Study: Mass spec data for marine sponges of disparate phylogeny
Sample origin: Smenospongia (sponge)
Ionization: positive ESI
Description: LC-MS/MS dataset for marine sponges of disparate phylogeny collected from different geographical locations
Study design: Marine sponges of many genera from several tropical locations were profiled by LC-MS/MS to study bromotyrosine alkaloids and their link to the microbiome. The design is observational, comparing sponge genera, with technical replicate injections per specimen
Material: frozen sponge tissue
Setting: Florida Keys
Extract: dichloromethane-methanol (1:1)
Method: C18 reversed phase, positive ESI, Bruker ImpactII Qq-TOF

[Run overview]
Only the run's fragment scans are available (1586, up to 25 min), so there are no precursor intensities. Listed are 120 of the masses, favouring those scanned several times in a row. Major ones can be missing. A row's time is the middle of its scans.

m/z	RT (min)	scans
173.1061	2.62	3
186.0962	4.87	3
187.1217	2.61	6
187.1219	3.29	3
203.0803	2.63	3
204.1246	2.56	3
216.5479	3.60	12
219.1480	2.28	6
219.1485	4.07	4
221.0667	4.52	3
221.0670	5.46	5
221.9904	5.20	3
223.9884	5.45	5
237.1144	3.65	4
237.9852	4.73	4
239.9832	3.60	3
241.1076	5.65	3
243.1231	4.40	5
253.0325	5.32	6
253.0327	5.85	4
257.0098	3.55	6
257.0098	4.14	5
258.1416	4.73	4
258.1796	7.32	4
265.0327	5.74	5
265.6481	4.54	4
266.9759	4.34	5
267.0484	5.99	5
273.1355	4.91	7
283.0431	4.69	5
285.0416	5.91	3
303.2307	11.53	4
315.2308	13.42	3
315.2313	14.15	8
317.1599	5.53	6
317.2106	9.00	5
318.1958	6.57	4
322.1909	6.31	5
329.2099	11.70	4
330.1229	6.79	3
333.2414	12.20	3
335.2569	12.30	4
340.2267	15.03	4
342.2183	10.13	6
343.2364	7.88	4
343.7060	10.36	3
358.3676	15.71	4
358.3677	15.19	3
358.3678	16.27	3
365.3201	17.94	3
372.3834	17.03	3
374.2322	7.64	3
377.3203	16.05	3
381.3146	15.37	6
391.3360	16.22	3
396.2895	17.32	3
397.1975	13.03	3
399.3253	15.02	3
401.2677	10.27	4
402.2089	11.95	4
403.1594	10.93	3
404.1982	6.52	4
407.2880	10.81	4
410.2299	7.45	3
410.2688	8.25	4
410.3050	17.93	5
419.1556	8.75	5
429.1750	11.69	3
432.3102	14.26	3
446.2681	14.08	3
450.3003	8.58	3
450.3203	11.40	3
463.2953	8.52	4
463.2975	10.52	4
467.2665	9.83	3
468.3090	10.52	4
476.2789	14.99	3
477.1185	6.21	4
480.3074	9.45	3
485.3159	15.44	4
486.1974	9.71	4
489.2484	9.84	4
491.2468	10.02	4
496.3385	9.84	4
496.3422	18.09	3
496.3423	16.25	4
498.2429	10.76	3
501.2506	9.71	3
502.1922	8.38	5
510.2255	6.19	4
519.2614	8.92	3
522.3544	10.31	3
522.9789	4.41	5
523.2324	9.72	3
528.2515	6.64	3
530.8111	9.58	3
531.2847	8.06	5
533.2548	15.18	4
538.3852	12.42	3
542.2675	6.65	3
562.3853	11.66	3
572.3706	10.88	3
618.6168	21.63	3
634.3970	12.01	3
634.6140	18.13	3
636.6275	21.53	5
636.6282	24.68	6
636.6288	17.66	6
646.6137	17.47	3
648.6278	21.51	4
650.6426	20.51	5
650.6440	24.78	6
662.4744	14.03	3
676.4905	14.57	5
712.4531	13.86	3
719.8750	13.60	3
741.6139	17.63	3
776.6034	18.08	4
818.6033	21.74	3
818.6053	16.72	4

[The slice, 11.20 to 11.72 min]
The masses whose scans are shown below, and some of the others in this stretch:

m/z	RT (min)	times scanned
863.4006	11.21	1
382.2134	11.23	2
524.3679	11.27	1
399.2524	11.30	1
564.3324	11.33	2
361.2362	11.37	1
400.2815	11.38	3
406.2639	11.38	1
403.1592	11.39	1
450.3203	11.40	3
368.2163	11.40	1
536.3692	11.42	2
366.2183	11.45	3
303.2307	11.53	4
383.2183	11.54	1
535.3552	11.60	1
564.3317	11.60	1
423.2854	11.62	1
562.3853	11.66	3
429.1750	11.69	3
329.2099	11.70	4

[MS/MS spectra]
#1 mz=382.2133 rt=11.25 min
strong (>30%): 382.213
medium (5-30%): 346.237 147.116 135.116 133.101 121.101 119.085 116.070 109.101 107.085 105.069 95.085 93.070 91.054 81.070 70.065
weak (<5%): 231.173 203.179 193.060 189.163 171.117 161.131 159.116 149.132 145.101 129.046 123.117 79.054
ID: Tentative formulas, best first: C20H33NO4P+, score 0.53. Assuming C20H33NO4P+: fragments: 231.173 C16H23O+, 203.179 C15H23+, 189.163 C14H21+, 171.117 C13H15+, 161.131 C12H17+, 159.116 C12H15+, 149.132 C11H17+, 147.116 C11H15+, 145.101 C11H13+, 135.116 C10H15+, 133.101 C10H13+, 123.117 C9H15+, 121.101 C9H13+, 119.085 C9H11+, 109.101 C8H13+, 107.085 C8H11+, 105.069 C8H9+, 95.085 C7H11+, 93.070 C7H9+, 91.054 C7H7+, 81.070 C6H9+, 79.054 C6H7+, 70.065 C4H8N+.

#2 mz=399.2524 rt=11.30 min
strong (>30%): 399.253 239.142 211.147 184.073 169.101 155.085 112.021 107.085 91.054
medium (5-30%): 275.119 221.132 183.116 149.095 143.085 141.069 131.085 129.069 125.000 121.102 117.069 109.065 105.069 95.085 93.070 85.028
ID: Level 4: C25H35O4+.
Peaks: m/z 399.253 precursor | m/z 239.142 C17H19O+ | m/z 221.132 C17H17+ | m/z 211.147 C16H19+ | m/z 183.116 C14H15+ | m/z 169.101 C13H13+ | m/z 155.085 C12H11+ | m/z 149.095 C10H13O+ | m/z 143.085 C11H11+ | m/z 141.069 C11H9+ | m/z 131.085 C10H11+ | m/z 129.069 C10H9+ | m/z 121.102 C9H13+ | m/z 117.069 C9H9+ | m/z 109.065 C7H9O+ | m/z 107.085 C8H11+ | m/z 105.069 C8H9+ | m/z 95.085 C7H11+ | m/z 93.070 C7H9+ | m/z 91.054 C7H7+ | m/z 85.028 C4H5O2+

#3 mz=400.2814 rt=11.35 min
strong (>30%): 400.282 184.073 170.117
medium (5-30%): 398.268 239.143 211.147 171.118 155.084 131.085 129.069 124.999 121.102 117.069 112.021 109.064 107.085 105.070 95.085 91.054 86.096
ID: Small ions: 155.084 C12H11+, 131.085 C10H11+, 129.069 C10H9+, 117.069 C9H9+, 107.085 C8H11+, 105.070 C8H9+, 95.085 C7H11+, 91.054 C7H7+, 86.096 C5H12N+.

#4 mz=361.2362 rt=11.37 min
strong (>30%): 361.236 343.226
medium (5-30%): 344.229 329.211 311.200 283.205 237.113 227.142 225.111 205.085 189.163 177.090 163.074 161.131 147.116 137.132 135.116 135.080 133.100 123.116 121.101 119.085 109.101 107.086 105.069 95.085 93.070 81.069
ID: Composition C22H33O4+; not identified further. (p = 1.00).
Peaks: m/z 361.236 precursor | m/z 343.226 C22H31O3+ (H2O lost) | m/z 329.211 C21H29O3+ (CH4O lost) | m/z 311.200 C21H27O2+ | m/z 283.205 C20H27O+ (C2H6O3 lost) | m/z 237.113 C13H17O4+ | m/z 227.142 C16H19O+ | m/z 225.111 C12H17O4+ | m/z 205.085 C12H13O3+ | m/z 189.163 C14H21+ | m/z 177.090 C11H13O2+ | m/z 163.074 C10H11O2+ | m/z 161.131 C12H17+ | m/z 147.116 C11H15+ | m/z 137.132 C10H17+ | m/z 135.116 C10H15+ | m/z 135.080 C9H11O+ | m/z 133.100 C10H13+ | m/z 123.116 C9H15+ | m/z 121.101 C9H13+ | m/z 119.085 C9H11+ | m/z 109.101 C8H13+ | m/z 107.086 C8H11+ | m/z 105.069 C8H9+ | m/z 95.085 C7H11+ | m/z 93.070 C7H9+ | m/z 81.069 C6H9+

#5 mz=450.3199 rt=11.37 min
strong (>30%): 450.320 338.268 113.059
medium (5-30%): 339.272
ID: Tentative composition C26H44NO5+. (p = 0.65).
Peaks: m/z 450.320 precursor | m/z 338.268 C20H36NO3+ | m/z 113.059 C6H9O2+

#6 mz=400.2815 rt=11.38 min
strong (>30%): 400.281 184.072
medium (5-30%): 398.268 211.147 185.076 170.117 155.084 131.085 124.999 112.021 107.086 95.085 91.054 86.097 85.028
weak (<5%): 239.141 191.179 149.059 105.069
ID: Small ions: 155.084 C12H11+, 131.085 C10H11+, 107.086 C8H11+, 95.085 C7H11+, 91.054 C7H7+, 86.097 C5H12N+, 85.028 C4H5O2+.

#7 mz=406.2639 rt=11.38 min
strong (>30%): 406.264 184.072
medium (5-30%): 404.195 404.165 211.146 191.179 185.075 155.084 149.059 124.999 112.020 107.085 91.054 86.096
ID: Small ions: 155.084 C12H11+, 107.085 C8H11+, 91.054 C7H7+, 86.096 C5H12N+.

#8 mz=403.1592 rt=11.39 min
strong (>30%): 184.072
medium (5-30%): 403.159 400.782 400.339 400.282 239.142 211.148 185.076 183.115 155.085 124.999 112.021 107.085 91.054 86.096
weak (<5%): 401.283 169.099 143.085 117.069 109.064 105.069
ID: Small ions: 155.085 C12H11+, 107.085 C8H11+, 91.054 C7H7+, 86.096 C5H12N+.

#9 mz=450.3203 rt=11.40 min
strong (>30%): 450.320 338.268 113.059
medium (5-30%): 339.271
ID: Tentative composition C26H44NO5+. (p = 0.65).
Peaks: m/z 450.320 precursor | m/z 338.268 C20H36NO3+ | m/z 113.059 C6H9O2+

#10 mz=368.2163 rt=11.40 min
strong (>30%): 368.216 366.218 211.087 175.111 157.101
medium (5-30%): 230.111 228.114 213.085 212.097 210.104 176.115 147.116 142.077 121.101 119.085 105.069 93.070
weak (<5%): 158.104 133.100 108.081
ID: Small ions: 157.101 C12H13+, 147.116 C11H15+, 121.101 C9H13+, 119.085 C9H11+, 105.069 C8H9+, 93.070 C7H9+.

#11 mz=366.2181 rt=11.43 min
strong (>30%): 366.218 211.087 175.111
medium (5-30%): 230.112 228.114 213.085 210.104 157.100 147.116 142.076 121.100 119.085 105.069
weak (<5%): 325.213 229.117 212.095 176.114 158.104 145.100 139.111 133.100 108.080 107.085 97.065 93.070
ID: Small ions: 157.100 C12H13+, 147.116 C11H15+, 133.100 C10H13+, 121.100 C9H13+, 119.085 C9H11+, 108.080 C7H10N+, 107.085 C8H11+, 105.069 C8H9+, 97.065 C6H9O+, 93.070 C7H9+. Tentative formulas, best first: C20H33NO3P+, score 0.11.

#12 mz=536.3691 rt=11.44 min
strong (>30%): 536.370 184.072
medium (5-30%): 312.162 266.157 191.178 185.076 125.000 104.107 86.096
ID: Fragments are those of a lysophosphatidylcholine. Mass fits LPC 19:1, C27H54NO7P, as [M+H]+.
Peaks: m/z 536.370 precursor | m/z 184.072 C5H15NO4P+ | m/z 125.000 C2H6O4P+ | m/z 104.107 C5H14NO+ | m/z 86.096 C5H12N+

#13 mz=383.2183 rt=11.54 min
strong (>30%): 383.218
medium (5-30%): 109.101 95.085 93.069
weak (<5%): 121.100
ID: Composition C22H32NaO4+; not identified further. (p = 0.91).
Peaks: m/z 383.218 precursor | m/z 121.100 C9H13+ | m/z 109.101 C8H13+ | m/z 95.085 C7H11+ | m/z 93.069 C7H9+

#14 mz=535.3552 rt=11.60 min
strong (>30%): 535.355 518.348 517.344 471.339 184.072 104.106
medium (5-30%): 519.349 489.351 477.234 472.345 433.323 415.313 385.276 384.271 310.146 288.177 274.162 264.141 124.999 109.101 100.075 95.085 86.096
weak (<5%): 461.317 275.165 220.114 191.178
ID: Mass differences fit H2O to 517.344, CH2O2 to 489.351, CH2O2 + H2O to 471.339. Tentative formulas, best first: C30H51N2O4S+, score 0.83. The first would be C30H50N2O4S as [M+H]+. Assuming C30H51N2O4S+: assigned product ions: 517.344 C30H49N2O3S+, 489.351 C29H49N2O2S+, 471.339 C29H47N2OS+, 461.317 C27H45N2O2S+, 433.323 C26H45N2OS+, 415.313 C26H43N2S+, 384.271 C25H38NS+, 310.146 C16H24NO3S+, 288.177 C18H26NS+, 274.162 C17H24NS+, 264.141 C15H22NOS+, 220.114 C13H18NS+, 109.101 C8H13+, 104.106 C5H14NO+, 100.075 C5H10NO+, 95.085 C7H11+, 86.096 C5H12N+.

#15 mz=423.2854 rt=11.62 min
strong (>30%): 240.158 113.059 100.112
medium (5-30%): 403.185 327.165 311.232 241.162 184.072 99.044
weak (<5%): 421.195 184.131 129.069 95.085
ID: Small ions: 100.112 C6H14N+. Tentative formulas, best first: C23H39N2O5+, score 0.25.

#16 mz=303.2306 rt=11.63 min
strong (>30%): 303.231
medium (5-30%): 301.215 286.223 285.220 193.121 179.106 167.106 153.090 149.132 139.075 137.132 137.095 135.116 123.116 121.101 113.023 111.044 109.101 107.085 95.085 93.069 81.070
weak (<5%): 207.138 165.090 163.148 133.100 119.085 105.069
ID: C20H31O2+; most likely C20H30O2 as [M+H]+. No structure assigned. (p = 0.89).
Peaks: m/z 303.231 precursor | m/z 285.220 C20H29O+ (H2O lost) | m/z 207.138 C13H19O2+ (C7H12 lost) | m/z 193.121 C12H17O2+ | m/z 179.106 C11H15O2+ | m/z 167.106 C10H15O2+ | m/z 165.090 C10H13O2+ | m/z 163.148 C12H19+ | m/z 153.090 C9H13O2+ | m/z 149.132 C11H17+ | m/z 139.075 C8H11O2+ | m/z 137.132 C10H17+ | m/z 137.095 C9H13O+ | m/z 135.116 C10H15+ | m/z 133.100 C10H13+ | m/z 123.116 C9H15+ | m/z 121.101 C9H13+ | m/z 119.085 C9H11+ | m/z 111.044 C6H7O2+ | m/z 109.101 C8H13+ | m/z 107.085 C8H11+ | m/z 105.069 C8H9+ | m/z 95.085 C7H11+ | m/z 93.069 C7H9+ | m/z 81.070 C6H9+

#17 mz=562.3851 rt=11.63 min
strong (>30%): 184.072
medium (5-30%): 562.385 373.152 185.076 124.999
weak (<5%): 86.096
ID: C29H57NO7P+; most likely C29H56NO7P as [M+H]+. No structure assigned. (p = 0.92). Likely class: Glycerophospholipids.
Peaks: m/z 562.385 precursor | m/z 184.072 C5H15NO4P+ | m/z 124.999 C2H6O4P+ | m/z 86.096 C5H12N+

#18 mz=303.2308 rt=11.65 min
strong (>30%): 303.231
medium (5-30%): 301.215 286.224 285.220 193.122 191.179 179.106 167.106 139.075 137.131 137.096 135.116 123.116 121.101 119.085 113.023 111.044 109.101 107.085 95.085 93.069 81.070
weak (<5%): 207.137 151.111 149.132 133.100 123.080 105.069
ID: C20H31O2+; most likely C20H30O2 as [M+H]+. No structure assigned. (p = 0.89).
Peaks: m/z 303.231 precursor | m/z 285.220 C20H29O+ (H2O lost) | m/z 207.137 C13H19O2+ (C7H12 lost) | m/z 193.122 C12H17O2+ | m/z 179.106 C11H15O2+ | m/z 167.106 C10H15O2+ | m/z 151.111 C10H15O+ | m/z 149.132 C11H17+ | m/z 139.075 C8H11O2+ | m/z 137.131 C10H17+ | m/z 137.096 C9H13O+ | m/z 135.116 C10H15+ | m/z 133.100 C10H13+ | m/z 123.116 C9H15+ | m/z 123.080 C8H11O+ | m/z 121.101 C9H13+ | m/z 119.085 C9H11+ | m/z 111.044 C6H7O2+ | m/z 109.101 C8H13+ | m/z 107.085 C8H11+ | m/z 105.069 C8H9+ | m/z 95.085 C7H11+ | m/z 93.069 C7H9+ | m/z 81.070 C6H9+

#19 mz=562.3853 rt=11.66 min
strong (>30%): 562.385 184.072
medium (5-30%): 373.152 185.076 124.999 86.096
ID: C29H57NO7P+; most likely C29H56NO7P as [M+H]+. No structure assigned. (p = 0.92).
Peaks: m/z 562.385 precursor | m/z 184.072 C5H15NO4P+ | m/z 124.999 C2H6O4P+ | m/z 86.096 C5H12N+

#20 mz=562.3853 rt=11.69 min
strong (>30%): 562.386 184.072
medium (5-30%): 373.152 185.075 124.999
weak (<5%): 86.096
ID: Level 3: LPC 21:2 | C29H56NO7P | [M+H]+.
Peaks: m/z 562.386 precursor | m/z 184.072 C5H15NO4P+ | m/z 124.999 C2H6O4P+ | m/z 86.096 C5H12N+

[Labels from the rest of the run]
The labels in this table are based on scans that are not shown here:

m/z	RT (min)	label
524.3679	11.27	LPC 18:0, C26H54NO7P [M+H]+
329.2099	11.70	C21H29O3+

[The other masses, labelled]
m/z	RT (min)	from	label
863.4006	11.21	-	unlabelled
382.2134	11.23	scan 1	unlabelled
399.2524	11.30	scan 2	C25H35O4+
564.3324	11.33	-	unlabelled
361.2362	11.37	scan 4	C22H33O4+
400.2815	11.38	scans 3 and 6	unlabelled
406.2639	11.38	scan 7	unlabelled
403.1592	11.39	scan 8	unlabelled
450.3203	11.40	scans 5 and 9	tentatively C26H44NO5+
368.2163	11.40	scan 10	unlabelled
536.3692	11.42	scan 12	LPC 19:1, C27H54NO7P [M+H]+
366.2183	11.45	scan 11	unlabelled
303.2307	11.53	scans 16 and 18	probably C20H30O2 [M+H]+
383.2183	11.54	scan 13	C22H32NaO4+
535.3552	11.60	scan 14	unlabelled
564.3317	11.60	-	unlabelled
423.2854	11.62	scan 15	unlabelled
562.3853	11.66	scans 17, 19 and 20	LPC 21:2, C29H56NO7P [M+H]+
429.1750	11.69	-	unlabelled